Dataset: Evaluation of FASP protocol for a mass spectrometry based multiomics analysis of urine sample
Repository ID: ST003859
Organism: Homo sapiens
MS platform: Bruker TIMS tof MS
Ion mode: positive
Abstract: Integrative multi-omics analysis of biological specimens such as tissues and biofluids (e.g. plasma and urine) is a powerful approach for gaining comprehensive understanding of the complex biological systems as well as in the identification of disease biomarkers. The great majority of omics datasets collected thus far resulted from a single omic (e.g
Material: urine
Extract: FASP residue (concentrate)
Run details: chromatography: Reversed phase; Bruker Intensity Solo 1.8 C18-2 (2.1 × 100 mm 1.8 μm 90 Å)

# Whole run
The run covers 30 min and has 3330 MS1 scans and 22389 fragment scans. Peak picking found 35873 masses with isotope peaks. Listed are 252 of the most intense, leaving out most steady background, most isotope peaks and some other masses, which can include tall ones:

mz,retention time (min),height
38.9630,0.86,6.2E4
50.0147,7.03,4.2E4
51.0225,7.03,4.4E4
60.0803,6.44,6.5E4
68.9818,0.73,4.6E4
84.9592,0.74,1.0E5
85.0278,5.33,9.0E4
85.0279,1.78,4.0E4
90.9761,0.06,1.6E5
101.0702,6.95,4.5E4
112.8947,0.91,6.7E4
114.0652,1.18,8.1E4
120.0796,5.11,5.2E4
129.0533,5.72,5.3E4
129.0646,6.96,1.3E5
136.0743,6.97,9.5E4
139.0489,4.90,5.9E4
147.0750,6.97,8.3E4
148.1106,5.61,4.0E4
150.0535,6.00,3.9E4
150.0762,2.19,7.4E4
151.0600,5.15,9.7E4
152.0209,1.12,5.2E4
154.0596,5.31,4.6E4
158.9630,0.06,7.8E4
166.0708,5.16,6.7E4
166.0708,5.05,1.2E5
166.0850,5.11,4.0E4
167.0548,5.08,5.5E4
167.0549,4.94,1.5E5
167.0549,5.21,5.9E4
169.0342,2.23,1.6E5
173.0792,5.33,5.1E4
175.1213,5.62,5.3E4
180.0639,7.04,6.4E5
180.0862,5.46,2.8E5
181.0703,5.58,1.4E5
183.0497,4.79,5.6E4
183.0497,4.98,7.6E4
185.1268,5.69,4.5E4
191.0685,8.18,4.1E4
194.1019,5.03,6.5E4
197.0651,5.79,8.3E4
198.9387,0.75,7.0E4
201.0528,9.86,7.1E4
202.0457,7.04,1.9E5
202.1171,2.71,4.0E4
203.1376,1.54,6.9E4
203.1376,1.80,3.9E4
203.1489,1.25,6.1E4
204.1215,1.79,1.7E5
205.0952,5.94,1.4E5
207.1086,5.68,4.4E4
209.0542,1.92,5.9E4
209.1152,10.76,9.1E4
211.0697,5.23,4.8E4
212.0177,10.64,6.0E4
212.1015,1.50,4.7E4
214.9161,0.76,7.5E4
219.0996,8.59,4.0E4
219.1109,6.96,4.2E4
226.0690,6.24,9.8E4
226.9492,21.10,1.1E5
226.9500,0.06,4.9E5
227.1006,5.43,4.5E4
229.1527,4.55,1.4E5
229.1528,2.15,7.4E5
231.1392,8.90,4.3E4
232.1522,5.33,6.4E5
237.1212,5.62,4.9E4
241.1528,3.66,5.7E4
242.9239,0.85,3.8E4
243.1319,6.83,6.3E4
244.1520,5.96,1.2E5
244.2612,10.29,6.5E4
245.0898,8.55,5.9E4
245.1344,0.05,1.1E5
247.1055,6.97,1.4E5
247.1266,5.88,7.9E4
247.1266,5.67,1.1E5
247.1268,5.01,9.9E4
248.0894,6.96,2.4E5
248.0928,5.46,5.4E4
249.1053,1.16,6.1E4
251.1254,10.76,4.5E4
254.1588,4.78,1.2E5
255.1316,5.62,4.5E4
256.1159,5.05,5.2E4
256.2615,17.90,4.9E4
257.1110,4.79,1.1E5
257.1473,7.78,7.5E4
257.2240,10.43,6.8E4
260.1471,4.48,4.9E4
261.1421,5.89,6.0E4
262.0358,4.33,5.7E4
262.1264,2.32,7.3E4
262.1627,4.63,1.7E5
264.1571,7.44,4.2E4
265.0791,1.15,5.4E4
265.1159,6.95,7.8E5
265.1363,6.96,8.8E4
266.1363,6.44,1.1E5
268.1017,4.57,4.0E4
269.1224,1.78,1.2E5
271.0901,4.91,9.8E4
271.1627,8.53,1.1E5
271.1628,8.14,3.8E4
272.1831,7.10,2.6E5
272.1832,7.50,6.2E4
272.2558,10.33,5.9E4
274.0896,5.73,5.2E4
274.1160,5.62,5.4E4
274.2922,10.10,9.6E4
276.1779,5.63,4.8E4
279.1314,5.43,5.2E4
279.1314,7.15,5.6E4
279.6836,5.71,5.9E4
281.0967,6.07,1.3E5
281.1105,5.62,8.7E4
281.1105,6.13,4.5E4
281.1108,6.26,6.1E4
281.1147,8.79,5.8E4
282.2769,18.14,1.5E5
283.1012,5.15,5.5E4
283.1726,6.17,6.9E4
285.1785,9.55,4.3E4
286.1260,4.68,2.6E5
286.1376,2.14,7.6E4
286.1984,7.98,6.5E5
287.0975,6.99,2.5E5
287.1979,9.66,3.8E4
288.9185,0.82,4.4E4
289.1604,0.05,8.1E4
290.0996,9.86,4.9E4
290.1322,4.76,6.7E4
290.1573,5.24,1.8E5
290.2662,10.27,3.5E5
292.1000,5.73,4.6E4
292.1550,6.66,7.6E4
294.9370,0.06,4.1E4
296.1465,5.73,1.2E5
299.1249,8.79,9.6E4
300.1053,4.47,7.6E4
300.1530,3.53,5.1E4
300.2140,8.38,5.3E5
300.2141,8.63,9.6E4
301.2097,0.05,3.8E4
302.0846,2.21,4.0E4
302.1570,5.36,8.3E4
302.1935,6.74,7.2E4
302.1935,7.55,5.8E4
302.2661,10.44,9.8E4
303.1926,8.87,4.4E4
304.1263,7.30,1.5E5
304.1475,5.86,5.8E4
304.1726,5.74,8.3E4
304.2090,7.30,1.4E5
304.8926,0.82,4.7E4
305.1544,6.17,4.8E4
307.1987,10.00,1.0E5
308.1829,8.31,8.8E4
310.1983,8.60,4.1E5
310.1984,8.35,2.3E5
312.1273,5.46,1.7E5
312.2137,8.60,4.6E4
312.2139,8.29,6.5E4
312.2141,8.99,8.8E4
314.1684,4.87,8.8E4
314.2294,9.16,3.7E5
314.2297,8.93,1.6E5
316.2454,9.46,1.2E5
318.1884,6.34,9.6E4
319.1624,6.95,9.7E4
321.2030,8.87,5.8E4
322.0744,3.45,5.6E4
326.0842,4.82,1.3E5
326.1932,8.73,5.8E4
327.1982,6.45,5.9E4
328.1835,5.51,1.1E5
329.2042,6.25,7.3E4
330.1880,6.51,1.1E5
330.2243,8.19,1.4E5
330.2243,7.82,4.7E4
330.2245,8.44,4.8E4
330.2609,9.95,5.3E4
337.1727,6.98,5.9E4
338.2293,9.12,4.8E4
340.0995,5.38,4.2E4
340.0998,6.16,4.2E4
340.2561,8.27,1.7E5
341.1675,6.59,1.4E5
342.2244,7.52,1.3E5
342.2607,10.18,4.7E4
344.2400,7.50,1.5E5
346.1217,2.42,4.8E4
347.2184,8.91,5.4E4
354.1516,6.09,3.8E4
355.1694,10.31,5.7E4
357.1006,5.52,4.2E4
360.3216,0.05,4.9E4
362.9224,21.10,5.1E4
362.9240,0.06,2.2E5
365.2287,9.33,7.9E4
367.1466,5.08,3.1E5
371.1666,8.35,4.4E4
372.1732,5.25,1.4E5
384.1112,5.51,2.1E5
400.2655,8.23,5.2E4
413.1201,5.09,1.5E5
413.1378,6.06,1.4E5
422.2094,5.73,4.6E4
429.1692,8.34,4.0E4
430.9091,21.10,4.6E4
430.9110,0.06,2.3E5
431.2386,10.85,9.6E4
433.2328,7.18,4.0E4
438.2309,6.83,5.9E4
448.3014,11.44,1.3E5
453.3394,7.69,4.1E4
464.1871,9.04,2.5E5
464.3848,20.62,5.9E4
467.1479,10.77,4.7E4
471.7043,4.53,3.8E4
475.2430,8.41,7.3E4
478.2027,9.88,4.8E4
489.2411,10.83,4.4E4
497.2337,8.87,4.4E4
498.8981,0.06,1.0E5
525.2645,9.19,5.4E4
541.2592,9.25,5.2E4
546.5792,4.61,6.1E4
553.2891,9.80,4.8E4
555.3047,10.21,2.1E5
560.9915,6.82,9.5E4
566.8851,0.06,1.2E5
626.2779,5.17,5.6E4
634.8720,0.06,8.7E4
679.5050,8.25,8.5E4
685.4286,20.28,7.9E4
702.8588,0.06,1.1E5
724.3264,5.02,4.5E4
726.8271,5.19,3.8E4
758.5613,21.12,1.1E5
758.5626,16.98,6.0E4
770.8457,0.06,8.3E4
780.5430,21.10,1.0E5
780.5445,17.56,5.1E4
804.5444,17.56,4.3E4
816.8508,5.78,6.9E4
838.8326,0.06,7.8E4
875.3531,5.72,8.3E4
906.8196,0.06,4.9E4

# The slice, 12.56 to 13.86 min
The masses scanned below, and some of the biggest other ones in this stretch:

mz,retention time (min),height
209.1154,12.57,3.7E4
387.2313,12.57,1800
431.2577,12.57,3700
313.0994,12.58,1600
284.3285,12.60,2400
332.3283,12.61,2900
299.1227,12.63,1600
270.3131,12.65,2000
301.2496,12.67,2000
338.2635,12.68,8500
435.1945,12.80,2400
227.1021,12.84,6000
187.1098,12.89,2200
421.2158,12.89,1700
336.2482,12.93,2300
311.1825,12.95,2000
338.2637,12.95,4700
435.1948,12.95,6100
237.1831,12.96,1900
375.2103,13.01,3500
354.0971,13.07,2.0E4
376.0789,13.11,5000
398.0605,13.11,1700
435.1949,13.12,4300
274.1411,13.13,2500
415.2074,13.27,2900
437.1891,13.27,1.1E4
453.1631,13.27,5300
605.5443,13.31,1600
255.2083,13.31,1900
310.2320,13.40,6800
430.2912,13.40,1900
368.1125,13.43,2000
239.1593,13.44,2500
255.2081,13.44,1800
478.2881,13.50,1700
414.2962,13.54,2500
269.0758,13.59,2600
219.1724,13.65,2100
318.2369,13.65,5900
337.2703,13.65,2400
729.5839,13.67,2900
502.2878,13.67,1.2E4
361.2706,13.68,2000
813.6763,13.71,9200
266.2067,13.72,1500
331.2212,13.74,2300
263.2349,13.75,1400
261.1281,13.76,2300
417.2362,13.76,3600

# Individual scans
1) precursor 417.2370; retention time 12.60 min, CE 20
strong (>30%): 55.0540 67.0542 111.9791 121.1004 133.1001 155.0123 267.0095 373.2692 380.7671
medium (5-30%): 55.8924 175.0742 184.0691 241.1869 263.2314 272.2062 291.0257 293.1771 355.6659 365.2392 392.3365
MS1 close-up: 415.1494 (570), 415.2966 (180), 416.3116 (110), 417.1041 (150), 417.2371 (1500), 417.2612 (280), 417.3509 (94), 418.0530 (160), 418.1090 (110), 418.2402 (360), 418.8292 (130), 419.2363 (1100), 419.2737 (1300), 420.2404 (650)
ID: Low-mass fragments fit 133.1001 C10H13+, 121.1004 C9H13+, 67.0542 C5H7+, 55.0540 C4H7+. No confident formula. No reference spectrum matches.

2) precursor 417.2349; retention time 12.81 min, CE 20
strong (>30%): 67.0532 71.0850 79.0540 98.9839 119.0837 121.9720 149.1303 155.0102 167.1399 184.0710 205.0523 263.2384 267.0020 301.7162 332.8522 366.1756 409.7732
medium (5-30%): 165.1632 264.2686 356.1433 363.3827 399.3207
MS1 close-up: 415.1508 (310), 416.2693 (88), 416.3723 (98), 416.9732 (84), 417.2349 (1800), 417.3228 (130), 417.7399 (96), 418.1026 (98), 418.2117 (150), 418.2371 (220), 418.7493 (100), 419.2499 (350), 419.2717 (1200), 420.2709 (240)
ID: Low-mass fragments fit 79.0540 C6H7+, 71.0850 C5H11+, 67.0532 C5H7+. No confident formula. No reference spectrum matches.

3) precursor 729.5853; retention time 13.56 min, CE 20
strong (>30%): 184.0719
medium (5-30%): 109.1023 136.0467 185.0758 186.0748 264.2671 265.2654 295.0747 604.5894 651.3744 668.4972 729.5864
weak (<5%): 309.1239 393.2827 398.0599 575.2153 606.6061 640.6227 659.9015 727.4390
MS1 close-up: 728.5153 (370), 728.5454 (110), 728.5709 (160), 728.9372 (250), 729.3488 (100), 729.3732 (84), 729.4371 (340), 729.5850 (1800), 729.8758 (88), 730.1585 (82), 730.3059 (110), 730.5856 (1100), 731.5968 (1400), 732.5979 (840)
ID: Lipid: SM 36:2;O2 (C41H81N2O6P, [M+H]+).
Assigned peaks:
- 184.0719 C5H15NO4P+
- 264.2671 C18H34N+
- 729.5864 C41H82N2O6P+ (precursor)

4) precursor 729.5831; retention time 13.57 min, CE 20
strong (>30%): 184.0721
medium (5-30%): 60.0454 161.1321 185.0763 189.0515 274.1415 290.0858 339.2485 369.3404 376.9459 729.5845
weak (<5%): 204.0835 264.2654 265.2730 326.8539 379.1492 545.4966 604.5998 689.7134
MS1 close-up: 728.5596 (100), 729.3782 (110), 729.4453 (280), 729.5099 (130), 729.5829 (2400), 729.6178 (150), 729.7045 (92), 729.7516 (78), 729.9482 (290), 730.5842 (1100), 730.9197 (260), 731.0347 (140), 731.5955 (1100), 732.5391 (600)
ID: Lipid: SM 36:2;O2 (C41H81N2O6P, [M+H]+). Sum composition; the individual chains are not resolved.
Assigned peaks:
- 161.1321 C12H17+
- 184.0721 C5H15NO4P+
- 189.0515 C4H14O6P+
- 274.1415 C16H20NO3+
- 604.5998 C40H78NO2+ (loss of CH4NO4P)
- 729.5845 C41H82N2O6P+ (precursor)

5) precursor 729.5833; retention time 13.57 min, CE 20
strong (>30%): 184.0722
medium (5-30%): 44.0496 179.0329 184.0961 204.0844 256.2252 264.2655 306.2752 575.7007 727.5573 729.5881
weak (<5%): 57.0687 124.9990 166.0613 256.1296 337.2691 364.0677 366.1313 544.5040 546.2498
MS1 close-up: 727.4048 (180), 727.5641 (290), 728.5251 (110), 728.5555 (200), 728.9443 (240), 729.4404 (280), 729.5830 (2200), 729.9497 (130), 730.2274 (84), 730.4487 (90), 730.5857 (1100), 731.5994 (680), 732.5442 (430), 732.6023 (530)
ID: Fragments are those of a sphingomyelin. Mass fits SM 36:2;O2, C41H81N2O6P, as [M+H]+.
Assigned peaks:
- 44.0496 C2H6N+
- 57.0687 C4H9+
- 124.9990 C2H6O4P+
- 166.0613 C5H13NO3P+
- 184.0722 C5H15NO4P+
- 184.0961 C9H14NO3+
- 256.1296 C9H23NO5P+
- 256.2252 C15H30NO2+
- 729.5881 C41H82N2O6P+ (precursor)

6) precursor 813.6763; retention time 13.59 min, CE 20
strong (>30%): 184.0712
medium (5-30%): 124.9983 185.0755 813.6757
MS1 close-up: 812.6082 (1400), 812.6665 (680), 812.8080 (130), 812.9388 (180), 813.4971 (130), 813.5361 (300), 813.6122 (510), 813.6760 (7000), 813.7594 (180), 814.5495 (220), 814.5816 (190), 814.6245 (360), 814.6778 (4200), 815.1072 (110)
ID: sphingomyelin; SM 42:2;O2; C47H93N2O6P; [M+H]+.
Assigned peaks:
- 124.9983 C2H6O4P+
- 184.0712 C5H15NO4P+
- 813.6757 C47H94N2O6P+ (precursor)

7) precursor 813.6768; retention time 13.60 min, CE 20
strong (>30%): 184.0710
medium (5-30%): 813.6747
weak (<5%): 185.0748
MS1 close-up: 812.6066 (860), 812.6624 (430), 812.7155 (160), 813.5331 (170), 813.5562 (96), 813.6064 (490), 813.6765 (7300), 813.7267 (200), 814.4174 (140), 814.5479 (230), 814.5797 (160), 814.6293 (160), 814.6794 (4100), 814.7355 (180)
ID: [M+H]+ of SM 42:2;O2, C47H93N2O6P (rule-based lipid annotation).
Assigned peaks:
- 184.0710 C5H15NO4P+
- 813.6747 C47H94N2O6P+ (precursor)

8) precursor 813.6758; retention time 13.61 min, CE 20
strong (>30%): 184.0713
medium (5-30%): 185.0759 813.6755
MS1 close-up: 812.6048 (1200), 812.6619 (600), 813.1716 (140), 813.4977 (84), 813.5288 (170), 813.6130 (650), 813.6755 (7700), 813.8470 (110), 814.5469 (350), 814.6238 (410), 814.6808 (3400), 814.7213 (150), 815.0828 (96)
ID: Level 3: SM 42:2;O2 | C47H93N2O6P | [M+H]+.
Assigned peaks:
- 184.0713 C5H15NO4P+
- 813.6755 C47H94N2O6P+ (precursor)

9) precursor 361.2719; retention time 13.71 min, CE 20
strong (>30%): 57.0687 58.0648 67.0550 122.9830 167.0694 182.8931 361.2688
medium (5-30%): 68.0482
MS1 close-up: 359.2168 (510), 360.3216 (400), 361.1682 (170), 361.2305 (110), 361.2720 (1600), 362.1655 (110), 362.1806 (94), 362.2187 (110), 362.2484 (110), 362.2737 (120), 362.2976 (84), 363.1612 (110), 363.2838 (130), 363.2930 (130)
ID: Low-mass fragments fit 167.0694 C9H11O3+, 58.0648 C3H8N+. No confident formula. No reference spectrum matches.

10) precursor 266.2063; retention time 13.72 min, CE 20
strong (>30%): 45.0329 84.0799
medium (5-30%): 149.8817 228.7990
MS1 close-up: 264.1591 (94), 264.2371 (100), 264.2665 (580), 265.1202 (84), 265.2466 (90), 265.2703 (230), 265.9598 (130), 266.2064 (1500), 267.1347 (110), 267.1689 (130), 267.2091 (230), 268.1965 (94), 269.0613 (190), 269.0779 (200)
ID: Likely formula C14H29NO2 ([M+Na]+, ion C14H29NNaO2+). Another ion of the same compound would help confirm this.
Assigned peaks:
- 45.0329 C2H5O+
- 84.0799 C5H10N+ (loss of C9H19NaO2)

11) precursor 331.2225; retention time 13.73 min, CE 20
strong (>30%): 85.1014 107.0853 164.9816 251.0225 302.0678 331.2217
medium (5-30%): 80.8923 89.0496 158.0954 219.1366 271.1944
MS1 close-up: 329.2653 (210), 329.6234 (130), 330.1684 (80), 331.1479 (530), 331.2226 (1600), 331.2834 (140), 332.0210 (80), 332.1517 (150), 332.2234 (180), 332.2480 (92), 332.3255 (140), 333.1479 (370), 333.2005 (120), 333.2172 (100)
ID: Low-mass fragments fit 107.0853 C8H11+. No confident formula. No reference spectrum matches.

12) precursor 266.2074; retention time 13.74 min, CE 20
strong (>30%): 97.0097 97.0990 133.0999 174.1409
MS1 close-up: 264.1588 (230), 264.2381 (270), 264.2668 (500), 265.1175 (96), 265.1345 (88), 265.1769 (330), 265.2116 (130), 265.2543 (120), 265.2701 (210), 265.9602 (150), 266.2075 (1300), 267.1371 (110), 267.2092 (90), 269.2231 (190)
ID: Best ion formula, uncertain: C14H29NNaO2+. Another ion of the same compound would help confirm this. Some main peaks are unassigned, so the spectrum may be mixed.

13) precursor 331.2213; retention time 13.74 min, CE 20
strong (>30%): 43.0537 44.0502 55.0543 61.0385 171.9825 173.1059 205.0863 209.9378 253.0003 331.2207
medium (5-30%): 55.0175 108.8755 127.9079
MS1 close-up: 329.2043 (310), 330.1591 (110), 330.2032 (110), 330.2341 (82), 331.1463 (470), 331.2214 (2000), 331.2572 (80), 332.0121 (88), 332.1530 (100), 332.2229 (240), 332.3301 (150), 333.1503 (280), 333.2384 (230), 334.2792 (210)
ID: Low-mass fragments fit 55.0543 C4H7+, 55.0175 C3H3O+, 43.0537 C3H7+. No confident formula. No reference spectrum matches.

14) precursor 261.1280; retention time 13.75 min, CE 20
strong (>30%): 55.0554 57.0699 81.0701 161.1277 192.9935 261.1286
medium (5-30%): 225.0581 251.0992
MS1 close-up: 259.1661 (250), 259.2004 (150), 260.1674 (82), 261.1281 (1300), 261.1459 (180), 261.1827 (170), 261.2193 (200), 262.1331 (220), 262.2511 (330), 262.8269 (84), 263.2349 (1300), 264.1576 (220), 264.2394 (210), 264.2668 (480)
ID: Low-mass fragments fit 57.0699 C4H9+. No confident formula. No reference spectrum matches.

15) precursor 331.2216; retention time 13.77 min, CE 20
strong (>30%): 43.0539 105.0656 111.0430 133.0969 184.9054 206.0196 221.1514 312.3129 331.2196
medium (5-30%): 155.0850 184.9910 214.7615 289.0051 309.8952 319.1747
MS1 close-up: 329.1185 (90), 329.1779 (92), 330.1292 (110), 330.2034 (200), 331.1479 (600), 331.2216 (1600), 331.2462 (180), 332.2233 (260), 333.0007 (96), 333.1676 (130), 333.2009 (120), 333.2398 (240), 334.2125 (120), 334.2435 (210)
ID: Low-mass fragments fit 111.0430 C6H7O2+, 105.0656 C3H9N2O2+, 43.0539 C3H7+. No confident formula. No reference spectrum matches.

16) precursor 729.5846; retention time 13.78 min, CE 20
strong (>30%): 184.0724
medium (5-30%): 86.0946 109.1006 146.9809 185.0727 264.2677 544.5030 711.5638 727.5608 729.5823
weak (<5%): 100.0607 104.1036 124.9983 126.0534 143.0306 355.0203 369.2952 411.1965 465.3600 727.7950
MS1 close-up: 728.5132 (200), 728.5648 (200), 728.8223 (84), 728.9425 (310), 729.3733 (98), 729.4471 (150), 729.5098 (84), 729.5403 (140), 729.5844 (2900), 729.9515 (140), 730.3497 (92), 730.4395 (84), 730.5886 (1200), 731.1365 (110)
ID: Lipid SM 36:2;O2 (C41H81N2O6P, [M+H]+); chains and positions are not fixed. A better scan would help confirm this.
Assigned peaks:
- 109.1006 C8H13+
- 184.0724 C5H15NO4P+
- 729.5823 C41H82N2O6P+ (precursor)

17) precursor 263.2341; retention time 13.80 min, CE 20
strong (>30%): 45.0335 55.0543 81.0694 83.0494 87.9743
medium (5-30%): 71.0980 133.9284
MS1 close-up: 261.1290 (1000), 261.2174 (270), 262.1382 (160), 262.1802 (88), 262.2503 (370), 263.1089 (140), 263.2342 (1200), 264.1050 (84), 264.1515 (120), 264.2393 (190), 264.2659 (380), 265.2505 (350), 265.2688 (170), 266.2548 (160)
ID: Best ion formula, uncertain: C18H31O+.
Assigned peaks:
- 45.0335 C2H5O+
- 55.0543 C4H7+
- 81.0694 C6H9+ (loss of C12H22O)
- 83.0494 C5H7O+ (loss of C13H24)

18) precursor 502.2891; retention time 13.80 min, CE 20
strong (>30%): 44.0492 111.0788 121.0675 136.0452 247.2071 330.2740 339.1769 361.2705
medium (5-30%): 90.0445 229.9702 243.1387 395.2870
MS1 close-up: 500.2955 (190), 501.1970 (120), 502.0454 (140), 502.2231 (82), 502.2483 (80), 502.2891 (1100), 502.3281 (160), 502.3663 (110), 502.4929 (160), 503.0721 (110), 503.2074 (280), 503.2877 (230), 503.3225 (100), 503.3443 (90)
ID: LPE 20:4, C25H44NO7P, [M+H]+; lysophosphatidylethanolamine by its class-specific fragments.
Assigned peaks:
- 44.0492 C2H6N+
- 111.0788 C7H11O+
- 361.2705 C23H37O3+ (loss of C2H8NO4P)

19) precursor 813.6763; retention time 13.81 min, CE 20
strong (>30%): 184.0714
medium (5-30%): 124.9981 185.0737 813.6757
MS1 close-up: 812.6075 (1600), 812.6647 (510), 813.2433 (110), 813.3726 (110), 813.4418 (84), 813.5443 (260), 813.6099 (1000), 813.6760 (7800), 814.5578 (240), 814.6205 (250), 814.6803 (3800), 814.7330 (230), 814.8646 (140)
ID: Fragments are those of a sphingomyelin. Mass fits SM 42:2;O2, C47H93N2O6P, as [M+H]+.
Assigned peaks:
- 184.0714 C5H15NO4P+
- 813.6757 C47H94N2O6P+ (precursor)

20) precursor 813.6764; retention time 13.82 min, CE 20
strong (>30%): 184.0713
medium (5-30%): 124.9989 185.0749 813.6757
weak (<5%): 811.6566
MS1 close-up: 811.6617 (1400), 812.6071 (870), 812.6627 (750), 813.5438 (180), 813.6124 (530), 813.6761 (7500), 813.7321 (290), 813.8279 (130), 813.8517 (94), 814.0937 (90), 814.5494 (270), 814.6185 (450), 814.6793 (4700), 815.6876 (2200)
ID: Fragments are those of a sphingomyelin. Mass fits SM 42:2;O2, C47H93N2O6P, as [M+H]+. Sum composition; the individual chains are not resolved.
Assigned peaks:
- 124.9989 C2H6O4P+
- 184.0713 C5H15NO4P+
- 813.6757 C47H94N2O6P+ (precursor)

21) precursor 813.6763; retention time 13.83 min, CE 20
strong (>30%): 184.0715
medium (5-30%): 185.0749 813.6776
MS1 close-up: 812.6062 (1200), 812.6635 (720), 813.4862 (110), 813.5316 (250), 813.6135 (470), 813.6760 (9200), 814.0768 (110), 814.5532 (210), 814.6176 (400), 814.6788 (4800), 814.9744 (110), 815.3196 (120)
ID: [M+H]+ of SM 42:2;O2, C47H93N2O6P (rule-based lipid annotation).
Assigned peaks:
- 184.0715 C5H15NO4P+
- 813.6776 C47H94N2O6P+ (precursor)

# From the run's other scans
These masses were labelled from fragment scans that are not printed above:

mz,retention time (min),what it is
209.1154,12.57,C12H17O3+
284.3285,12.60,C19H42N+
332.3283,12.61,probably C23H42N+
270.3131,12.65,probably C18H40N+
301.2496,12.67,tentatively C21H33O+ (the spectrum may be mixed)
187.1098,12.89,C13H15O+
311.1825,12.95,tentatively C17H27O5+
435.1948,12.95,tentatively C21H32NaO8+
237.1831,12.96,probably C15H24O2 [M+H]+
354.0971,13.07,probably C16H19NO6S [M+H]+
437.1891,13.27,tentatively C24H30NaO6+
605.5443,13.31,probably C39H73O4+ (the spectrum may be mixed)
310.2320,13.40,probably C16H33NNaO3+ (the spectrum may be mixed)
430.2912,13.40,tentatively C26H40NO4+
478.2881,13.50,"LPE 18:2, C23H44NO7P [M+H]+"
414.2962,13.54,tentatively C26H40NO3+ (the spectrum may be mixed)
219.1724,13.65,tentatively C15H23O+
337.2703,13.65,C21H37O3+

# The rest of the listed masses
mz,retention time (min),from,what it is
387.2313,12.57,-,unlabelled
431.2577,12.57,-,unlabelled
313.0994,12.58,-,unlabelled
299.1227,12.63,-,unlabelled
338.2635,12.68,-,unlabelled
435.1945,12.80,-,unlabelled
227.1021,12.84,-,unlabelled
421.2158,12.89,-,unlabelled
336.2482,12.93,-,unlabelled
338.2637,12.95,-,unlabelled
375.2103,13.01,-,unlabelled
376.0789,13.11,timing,probably [M+Na]+ of the molecule that gives 354.0971 (C16H19NO6S)
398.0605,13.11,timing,probably [M+2Na-H]+ of the molecule that gives 354.0971 (C16H19NO6S)
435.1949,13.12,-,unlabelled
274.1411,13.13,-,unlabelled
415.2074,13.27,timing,probably [M+H]+ of the molecule that gives 437.1891 (tentatively C24H30O6)
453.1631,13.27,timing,probably [M+K]+ of the molecule that gives 437.1891 (tentatively C24H30O6)
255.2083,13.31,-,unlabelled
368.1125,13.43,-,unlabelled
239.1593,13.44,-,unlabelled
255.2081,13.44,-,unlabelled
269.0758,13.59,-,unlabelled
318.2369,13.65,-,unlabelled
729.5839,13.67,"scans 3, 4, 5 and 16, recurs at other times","SM 36:2;O2, C41H81N2O6P [M+H]+ (perhaps background, or a peak's tail)"
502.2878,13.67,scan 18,"LPE 20:4, C25H44NO7P [M+H]+"
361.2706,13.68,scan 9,unlabelled
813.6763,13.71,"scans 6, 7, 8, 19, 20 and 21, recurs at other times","SM 42:2;O2, C47H93N2O6P [M+H]+ (perhaps background, or a peak's tail)"
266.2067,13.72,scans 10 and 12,probably C14H29NO2 [M+Na]+
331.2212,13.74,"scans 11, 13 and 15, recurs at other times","unlabelled (perhaps background, or a peak's tail)"
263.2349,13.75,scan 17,tentatively C18H31O+
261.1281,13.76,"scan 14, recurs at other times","unlabelled (perhaps background, or a peak's tail)"
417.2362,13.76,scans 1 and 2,unlabelled

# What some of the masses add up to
- At 13.07 min, 3 masses probably come from one molecule, C16H19NO6S: 354.0971 [M+H]+, 376.0789 [M+Na]+ and 398.0605 [M+2Na-H]+.
- At 13.27 min, 3 masses probably come from one molecule, C24H30O6: 437.1891 [M+Na]+, 415.2074 [M+H]+ and 453.1631 [M+K]+.